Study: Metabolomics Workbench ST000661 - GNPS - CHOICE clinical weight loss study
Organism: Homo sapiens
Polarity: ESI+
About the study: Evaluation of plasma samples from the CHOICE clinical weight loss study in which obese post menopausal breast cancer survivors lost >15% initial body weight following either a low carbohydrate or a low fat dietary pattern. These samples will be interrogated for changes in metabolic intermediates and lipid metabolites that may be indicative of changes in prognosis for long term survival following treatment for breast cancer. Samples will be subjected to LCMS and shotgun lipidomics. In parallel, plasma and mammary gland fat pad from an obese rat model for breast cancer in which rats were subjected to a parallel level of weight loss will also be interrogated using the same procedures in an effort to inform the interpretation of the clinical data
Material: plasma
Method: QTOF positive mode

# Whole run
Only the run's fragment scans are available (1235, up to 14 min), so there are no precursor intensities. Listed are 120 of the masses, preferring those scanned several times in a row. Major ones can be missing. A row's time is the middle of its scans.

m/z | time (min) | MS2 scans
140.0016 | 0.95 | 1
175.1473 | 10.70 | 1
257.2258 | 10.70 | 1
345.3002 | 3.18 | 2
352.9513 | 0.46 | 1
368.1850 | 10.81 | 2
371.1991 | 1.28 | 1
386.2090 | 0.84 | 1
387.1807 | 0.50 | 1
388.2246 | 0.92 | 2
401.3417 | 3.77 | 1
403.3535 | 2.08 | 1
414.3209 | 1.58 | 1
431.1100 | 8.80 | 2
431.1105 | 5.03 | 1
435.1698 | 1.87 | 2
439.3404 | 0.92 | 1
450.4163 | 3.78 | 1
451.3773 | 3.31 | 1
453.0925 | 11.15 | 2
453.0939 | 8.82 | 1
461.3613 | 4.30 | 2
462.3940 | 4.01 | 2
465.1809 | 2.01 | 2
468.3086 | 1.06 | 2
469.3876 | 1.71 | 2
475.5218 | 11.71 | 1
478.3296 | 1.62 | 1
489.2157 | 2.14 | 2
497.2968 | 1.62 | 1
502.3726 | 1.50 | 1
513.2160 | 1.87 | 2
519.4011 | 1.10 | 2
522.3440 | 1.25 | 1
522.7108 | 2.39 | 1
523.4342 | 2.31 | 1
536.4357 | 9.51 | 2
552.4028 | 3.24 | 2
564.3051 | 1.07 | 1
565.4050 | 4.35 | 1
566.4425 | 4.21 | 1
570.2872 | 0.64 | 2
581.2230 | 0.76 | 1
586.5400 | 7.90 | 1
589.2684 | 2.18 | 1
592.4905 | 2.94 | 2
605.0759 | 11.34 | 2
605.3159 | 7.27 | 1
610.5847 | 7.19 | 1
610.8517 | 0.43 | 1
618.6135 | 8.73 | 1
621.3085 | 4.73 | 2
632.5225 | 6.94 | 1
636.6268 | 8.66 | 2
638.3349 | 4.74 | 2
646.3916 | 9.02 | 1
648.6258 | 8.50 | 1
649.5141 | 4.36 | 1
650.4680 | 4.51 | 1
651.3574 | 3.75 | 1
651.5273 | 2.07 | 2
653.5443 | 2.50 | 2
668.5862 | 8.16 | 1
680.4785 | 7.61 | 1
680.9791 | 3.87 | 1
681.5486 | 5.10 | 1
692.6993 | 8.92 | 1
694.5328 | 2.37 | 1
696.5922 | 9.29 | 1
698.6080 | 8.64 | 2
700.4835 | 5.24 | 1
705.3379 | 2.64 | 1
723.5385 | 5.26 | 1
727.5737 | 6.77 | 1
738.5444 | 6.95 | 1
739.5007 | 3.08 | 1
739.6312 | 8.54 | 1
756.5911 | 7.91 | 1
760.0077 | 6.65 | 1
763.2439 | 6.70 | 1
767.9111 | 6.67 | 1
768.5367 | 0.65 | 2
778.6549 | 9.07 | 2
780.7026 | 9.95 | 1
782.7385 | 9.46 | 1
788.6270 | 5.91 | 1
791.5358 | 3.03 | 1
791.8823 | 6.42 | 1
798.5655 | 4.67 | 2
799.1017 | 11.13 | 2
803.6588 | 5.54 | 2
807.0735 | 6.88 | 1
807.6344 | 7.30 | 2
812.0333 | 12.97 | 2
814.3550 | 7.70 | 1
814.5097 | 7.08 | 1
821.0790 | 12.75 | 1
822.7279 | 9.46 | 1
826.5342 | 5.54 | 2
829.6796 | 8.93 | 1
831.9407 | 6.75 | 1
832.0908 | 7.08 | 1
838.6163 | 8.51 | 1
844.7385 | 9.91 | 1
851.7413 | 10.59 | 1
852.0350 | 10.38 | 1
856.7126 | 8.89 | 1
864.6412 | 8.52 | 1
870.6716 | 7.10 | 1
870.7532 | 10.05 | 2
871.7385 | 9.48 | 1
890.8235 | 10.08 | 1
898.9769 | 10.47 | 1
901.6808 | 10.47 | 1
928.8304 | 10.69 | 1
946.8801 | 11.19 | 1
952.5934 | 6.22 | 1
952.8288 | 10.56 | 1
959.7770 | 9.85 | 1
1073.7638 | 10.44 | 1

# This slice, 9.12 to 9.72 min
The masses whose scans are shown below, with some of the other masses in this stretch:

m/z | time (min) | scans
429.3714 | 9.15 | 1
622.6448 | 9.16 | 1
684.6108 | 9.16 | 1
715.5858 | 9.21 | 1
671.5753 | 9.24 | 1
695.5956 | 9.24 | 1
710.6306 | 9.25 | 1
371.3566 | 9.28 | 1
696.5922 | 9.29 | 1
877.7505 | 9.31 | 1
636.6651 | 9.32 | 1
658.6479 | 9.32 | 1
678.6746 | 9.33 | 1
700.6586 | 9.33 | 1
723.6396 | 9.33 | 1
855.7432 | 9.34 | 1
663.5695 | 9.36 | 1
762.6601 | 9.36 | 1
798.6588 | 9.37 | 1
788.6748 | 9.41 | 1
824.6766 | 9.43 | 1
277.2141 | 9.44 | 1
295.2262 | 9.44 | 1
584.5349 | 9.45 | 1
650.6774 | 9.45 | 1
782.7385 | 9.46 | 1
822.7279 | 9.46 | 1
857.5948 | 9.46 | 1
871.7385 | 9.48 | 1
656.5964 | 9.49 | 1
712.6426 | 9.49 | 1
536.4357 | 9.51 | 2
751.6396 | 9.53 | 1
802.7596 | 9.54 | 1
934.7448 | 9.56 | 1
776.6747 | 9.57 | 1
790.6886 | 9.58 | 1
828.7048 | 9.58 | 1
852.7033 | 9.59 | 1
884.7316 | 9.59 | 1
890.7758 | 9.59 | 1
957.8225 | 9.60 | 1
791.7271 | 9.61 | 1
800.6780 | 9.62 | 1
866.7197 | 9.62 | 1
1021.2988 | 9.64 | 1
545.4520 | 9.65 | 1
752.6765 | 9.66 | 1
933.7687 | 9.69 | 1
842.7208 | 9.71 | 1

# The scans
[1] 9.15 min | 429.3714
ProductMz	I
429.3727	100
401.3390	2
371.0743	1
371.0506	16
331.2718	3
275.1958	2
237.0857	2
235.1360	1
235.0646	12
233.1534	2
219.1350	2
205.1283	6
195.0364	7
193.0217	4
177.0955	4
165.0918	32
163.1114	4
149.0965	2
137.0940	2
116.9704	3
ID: Composition C29H49O2+; not identified further. A better scan would help confirm this.

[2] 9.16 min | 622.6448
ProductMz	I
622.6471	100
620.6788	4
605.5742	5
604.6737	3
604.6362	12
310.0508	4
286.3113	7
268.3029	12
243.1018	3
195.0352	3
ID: Ion formula probably C41H84NO2+. A better scan would help confirm this.

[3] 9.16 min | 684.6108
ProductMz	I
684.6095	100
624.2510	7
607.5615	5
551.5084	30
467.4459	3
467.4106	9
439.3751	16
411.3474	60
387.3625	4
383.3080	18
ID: Composition C41H82NO6+; not identified further.
Fragment ions:
- 684.6095: C41H82NO6+ precursor
- 551.5084: C38H65NO+•
- 467.4459: C30H59O3+
- 467.4106: C29H55O4+
- 411.3474: C25H47O4+

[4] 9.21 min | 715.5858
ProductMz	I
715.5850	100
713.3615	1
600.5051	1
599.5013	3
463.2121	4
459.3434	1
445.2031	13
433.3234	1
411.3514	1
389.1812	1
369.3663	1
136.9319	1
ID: Ion formula probably C43H80NaO6+. Another ion of the same compound would help confirm this.

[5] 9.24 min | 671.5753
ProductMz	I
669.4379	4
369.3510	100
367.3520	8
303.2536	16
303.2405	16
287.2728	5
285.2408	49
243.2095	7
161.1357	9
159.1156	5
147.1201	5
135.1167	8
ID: A weak lead: CE 20:5, C47H74O2, [M+H]+. A better scan would help confirm this.
Fragment ions:
- 369.3510: C27H45+
- 287.2728: C21H35+
- 243.2095: C18H27+
- 135.1167: C10H15+

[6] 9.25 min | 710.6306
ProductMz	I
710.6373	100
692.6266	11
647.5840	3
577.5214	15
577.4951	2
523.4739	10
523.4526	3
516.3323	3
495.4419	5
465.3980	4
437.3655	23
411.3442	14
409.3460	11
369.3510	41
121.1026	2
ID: Level 4: C43H84NO6+.
Fragment ions:
- 710.6373: C43H84NO6+ precursor
- 523.4739: C33H63O4+
- 495.4419: C31H59O4+
- 411.3442: C25H47O4+
- 369.3510: C27H45+

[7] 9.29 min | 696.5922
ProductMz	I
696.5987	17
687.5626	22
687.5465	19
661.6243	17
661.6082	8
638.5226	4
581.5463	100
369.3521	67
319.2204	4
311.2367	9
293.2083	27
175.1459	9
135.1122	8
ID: Reads as inorganic or metal-containing ion.

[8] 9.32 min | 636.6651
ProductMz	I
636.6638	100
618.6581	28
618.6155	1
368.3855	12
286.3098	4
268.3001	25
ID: [M+H]+ of C42H85NO2; a weak lead is N-[(2S,3R)-3-hydroxyoctadecan-2-yl]tetracosanamide, CCCCCCCCCCCCCCCCCCCCCCCC(=O)NC(C)C(O)CCCCCCCCCCCCCCC or something close to it.
Fragment ions:
- 636.6638: C42H86NO2+ precursor
- 618.6581: C42H84NO+ (H2O lost)
- 286.3098: C18H40NO+
- 268.3001: C18H38N+

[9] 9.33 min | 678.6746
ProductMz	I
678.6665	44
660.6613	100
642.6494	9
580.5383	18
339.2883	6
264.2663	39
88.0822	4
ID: Likely formula C44H87NO3 ([M+H]+, ion C44H88NO3+). Likely class: Sphingolipids.
Fragment ions:
- 660.6613: C44H86NO2+ (H2O lost)
- 339.2883: C21H39O3+

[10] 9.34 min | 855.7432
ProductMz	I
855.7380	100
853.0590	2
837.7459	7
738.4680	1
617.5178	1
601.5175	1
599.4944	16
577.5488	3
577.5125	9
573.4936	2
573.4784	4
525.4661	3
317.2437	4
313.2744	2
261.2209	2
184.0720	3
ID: Ion formula probably C55H99O6+.

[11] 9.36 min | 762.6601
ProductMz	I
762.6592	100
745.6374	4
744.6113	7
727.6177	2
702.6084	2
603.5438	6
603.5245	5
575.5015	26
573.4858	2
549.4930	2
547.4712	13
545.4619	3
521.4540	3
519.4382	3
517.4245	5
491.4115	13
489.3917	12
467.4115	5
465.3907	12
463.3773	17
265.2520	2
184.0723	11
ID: Precursor ion composition C47H88NO6+; no structure assigned.
Fragment ions:
- 762.6592: C47H88NO6+ precursor
- 745.6374: C47H85O6+ (NH3 lost)
- 603.5245: C38H69NO4+•
- 575.5015: C37H67O4+
- 573.4858: C37H65O4+
- 547.4712: C35H63O4+
- 521.4540: C33H61O4+
- 519.4382: C33H59O4+
- 517.4245: C33H57O4+
- 491.4115: C31H55O4+
- 489.3917: C31H53O4+
- 467.4115: C29H55O4+
- 463.3773: C29H51O4+
- 265.2520: C18H33O+

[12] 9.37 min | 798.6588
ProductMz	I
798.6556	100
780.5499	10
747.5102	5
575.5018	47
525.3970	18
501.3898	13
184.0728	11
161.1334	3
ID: Ion formula probably C50H88NO6+.
Fragment ions:
- 798.6556: C50H88NO6+ precursor
- 575.5018: C37H67O4+
- 525.3970: C34H53O4+
- 161.1334: C12H17+

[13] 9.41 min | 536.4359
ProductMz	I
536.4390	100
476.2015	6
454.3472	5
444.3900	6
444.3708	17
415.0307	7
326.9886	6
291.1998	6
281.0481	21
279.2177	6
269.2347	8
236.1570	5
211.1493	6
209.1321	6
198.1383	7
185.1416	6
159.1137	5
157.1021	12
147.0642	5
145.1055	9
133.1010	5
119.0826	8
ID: Low-mass fragments fit 157.1021 C12H13+, 133.1010 C10H13+. Formula: undetermined. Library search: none.

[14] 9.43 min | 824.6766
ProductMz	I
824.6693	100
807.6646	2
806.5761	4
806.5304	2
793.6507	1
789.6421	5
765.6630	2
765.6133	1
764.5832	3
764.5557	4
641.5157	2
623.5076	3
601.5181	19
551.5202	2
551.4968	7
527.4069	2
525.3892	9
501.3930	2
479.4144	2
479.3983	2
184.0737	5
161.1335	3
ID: Losses from the precursor: H2O + NH3 to 789.6421. Low-mass fragments fit 161.1335 C12H17+. Formula: undetermined. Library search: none.

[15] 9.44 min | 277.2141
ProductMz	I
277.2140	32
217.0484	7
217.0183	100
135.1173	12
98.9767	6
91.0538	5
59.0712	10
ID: Ion formula probably C18H29O2+. Some main peaks are unassigned, so the spectrum may be mixed.

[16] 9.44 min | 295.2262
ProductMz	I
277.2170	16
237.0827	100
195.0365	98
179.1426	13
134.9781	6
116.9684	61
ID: Ion formula probably C18H31O3+. The call may need more than this one scan. Some main peaks are unassigned, so the spectrum may be mixed.

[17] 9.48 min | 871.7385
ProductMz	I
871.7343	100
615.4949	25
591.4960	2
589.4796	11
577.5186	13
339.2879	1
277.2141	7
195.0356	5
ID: Ion formula probably C55H99O7+.
Fragment ions:
- 871.7343: C55H99O7+ precursor
- 615.4949: C39H67O5+
- 591.4960: C37H67O5+
- 589.4796: C37H65O5+
- 577.5186: C37H69O4+
- 339.2879: C21H39O3+

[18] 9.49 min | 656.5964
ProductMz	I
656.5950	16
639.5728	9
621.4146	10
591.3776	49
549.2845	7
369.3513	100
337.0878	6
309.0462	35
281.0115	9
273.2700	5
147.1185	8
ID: Likely formula C43H74O3 ([M+NH4]+, ion C43H78NO3+).
Fragment ions:
- 656.5950: C43H78NO3+ precursor
- 639.5728: C43H75O3+ (NH3 lost)
- 369.3513: C27H45+

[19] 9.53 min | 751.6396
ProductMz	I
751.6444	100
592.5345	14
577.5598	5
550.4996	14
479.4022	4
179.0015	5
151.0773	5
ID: Ion formula probably C53H83O2+. Another ion of the same compound would help confirm this.

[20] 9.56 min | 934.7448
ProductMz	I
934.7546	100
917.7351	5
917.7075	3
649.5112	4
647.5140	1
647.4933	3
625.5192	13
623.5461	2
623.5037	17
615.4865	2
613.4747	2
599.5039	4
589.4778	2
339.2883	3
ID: Likely formula C59H96O7 ([M+NH4]+, ion C59H100NO7+).
Fragment ions:
- 934.7546: C59H100NO7+ precursor
- 647.4933: C42H65NO4+•
- 625.5192: C41H69O4+
- 623.5037: C41H67O4+
- 615.4865: C38H65NO5+•
- 599.5039: C39H67O4+
- 339.2883: C21H39O3+

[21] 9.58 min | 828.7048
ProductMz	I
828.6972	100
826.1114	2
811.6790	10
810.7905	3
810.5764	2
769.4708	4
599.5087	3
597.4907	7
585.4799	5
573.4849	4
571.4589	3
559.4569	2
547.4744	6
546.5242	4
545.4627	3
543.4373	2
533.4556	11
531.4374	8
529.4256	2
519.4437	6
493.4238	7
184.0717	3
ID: Level 4: C52H94NO6+.
Fragment ions:
- 811.6790: C52H91O6+ (NH3 lost)
- 597.4907: C39H65O4+
- 573.4849: C37H65O4+
- 571.4589: C36H61NO4+•
- 559.4569: C35H61NO4+•
- 547.4744: C35H63O4+
- 546.5242: C36H68NO2+
- 543.4373: C35H59O4+
- 533.4556: C34H61O4+
- 531.4374: C34H59O4+
- 529.4256: C34H57O4+
- 519.4437: C33H59O4+
- 493.4238: C31H57O4+

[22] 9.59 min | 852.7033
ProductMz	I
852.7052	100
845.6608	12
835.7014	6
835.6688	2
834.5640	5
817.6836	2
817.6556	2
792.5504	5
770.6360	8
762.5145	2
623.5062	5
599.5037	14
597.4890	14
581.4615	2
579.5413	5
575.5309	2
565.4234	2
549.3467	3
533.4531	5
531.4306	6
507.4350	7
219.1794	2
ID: Ion formula probably C54H94NO6+.

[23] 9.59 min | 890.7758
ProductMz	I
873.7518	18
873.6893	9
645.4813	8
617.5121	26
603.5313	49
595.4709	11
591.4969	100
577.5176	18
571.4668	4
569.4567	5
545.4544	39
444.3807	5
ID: Likely formula C55H100O7 ([M+NH4]+, ion C55H104NO7+). Likely class: Glycerolipids.
Fragment ions:
- 873.7518: C55H101O7+ (NH3 lost)
- 617.5121: C39H69O5+
- 603.5313: C39H71O4+
- 591.4969: C37H67O5+
- 577.5176: C37H69O4+
- 545.4544: C35H61O4+

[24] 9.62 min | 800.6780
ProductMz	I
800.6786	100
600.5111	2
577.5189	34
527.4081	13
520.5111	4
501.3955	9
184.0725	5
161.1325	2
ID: Ion formula probably C50H90NO6+.
Fragment ions:
- 800.6786: C50H90NO6+ precursor
- 577.5189: C37H69O4+
- 527.4081: C34H55O4+
- 520.5111: C34H66NO2+
- 501.3955: C32H53O4+
- 161.1325: C12H17+

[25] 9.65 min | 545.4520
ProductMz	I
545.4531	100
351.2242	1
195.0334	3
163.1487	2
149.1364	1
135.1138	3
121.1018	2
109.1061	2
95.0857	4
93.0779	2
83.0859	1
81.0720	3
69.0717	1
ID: Low-mass fragments fit 163.1487 C12H19+, 121.1018 C9H13+, 95.0857 C7H11+, 83.0859 C6H11+. Formula: undetermined. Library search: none.

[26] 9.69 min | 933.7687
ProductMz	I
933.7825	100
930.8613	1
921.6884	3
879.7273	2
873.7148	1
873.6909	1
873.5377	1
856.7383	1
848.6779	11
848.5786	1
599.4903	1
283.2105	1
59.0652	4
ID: Ion formula probably C59H101N2O6+. Another ion of the same compound would help confirm this.
Fragment ions:
- 879.7273: C56H97NO6+•
- 856.7383: C54H98NO6+ (C5H3N lost)
- 848.6779: C54H90NO6+ (C5H11N lost)

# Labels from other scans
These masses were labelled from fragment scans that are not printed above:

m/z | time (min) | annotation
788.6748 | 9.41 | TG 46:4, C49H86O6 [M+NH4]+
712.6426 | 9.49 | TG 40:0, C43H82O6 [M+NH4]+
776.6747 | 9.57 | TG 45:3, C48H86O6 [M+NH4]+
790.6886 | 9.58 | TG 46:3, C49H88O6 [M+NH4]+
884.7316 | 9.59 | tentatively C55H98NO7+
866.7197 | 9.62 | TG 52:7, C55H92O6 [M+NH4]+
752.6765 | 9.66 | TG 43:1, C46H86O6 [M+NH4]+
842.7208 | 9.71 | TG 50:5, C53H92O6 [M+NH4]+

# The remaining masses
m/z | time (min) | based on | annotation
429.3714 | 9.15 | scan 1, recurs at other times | probably C29H49O2+ (perhaps background, or a peak's tail)
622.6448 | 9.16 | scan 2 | tentatively C41H84NO2+
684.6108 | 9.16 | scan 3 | C41H82NO6+
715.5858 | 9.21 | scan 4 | tentatively C43H80NaO6+
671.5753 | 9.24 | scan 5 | tentatively CE 20:5, C47H74O2 [M+H]+
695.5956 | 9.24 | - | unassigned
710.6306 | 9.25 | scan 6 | C43H84NO6+
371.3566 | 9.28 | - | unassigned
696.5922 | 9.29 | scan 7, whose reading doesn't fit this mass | unassigned
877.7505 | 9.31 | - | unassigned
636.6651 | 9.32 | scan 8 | tentatively N-[(2S,3R)-3-hydroxyoctadecan-2-yl]tetracosanamide or an isomer, C42H85NO2 [M+H]+
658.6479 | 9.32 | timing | probably [M+Na]+ of the molecule that gives 636.6651 (C42H85NO2)
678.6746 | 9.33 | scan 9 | probably C44H87NO3 [M+H]+
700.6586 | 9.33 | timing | probably [M+Na]+ of the molecule that gives 678.6746 (C44H87NO3)
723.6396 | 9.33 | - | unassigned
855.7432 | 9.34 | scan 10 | tentatively C55H99O6+
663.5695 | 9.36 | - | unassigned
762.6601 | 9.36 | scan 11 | C47H88NO6+
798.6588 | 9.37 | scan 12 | tentatively C50H88NO6+
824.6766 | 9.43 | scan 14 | unassigned
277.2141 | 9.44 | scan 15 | tentatively C18H29O2+ (the spectrum may be mixed)
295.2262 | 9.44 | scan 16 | tentatively C18H31O3+ (the spectrum may be mixed)
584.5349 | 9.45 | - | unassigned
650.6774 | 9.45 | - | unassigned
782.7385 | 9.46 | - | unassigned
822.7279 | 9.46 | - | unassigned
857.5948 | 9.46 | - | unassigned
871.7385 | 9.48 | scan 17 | tentatively C55H99O7+
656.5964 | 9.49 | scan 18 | probably C43H74O3 [M+NH4]+
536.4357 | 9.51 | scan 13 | unassigned
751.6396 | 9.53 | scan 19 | tentatively C53H83O2+
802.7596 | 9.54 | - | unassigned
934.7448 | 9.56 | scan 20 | probably C59H96O7 [M+NH4]+
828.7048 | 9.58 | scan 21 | C52H94NO6+
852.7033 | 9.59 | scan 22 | tentatively C54H94NO6+
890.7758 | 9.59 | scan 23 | probably C55H100O7 [M+NH4]+
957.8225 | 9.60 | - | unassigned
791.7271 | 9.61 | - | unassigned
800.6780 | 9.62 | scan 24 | tentatively C50H90NO6+
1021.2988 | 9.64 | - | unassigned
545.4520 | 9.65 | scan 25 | unassigned
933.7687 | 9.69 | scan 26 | tentatively C59H101N2O6+

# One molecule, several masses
- At 9.32 min, 2 masses probably come from one molecule, tentatively N-[(2S,3R)-3-hydroxyoctadecan-2-yl]tetracosanamide or an isomer (C42H85NO2): 636.6651 [M+H]+ and 658.6479 [M+Na]+.
- At 9.33 min, 2 masses probably come from one molecule, C44H87NO3: 678.6746 [M+H]+ and 700.6586 [M+Na]+.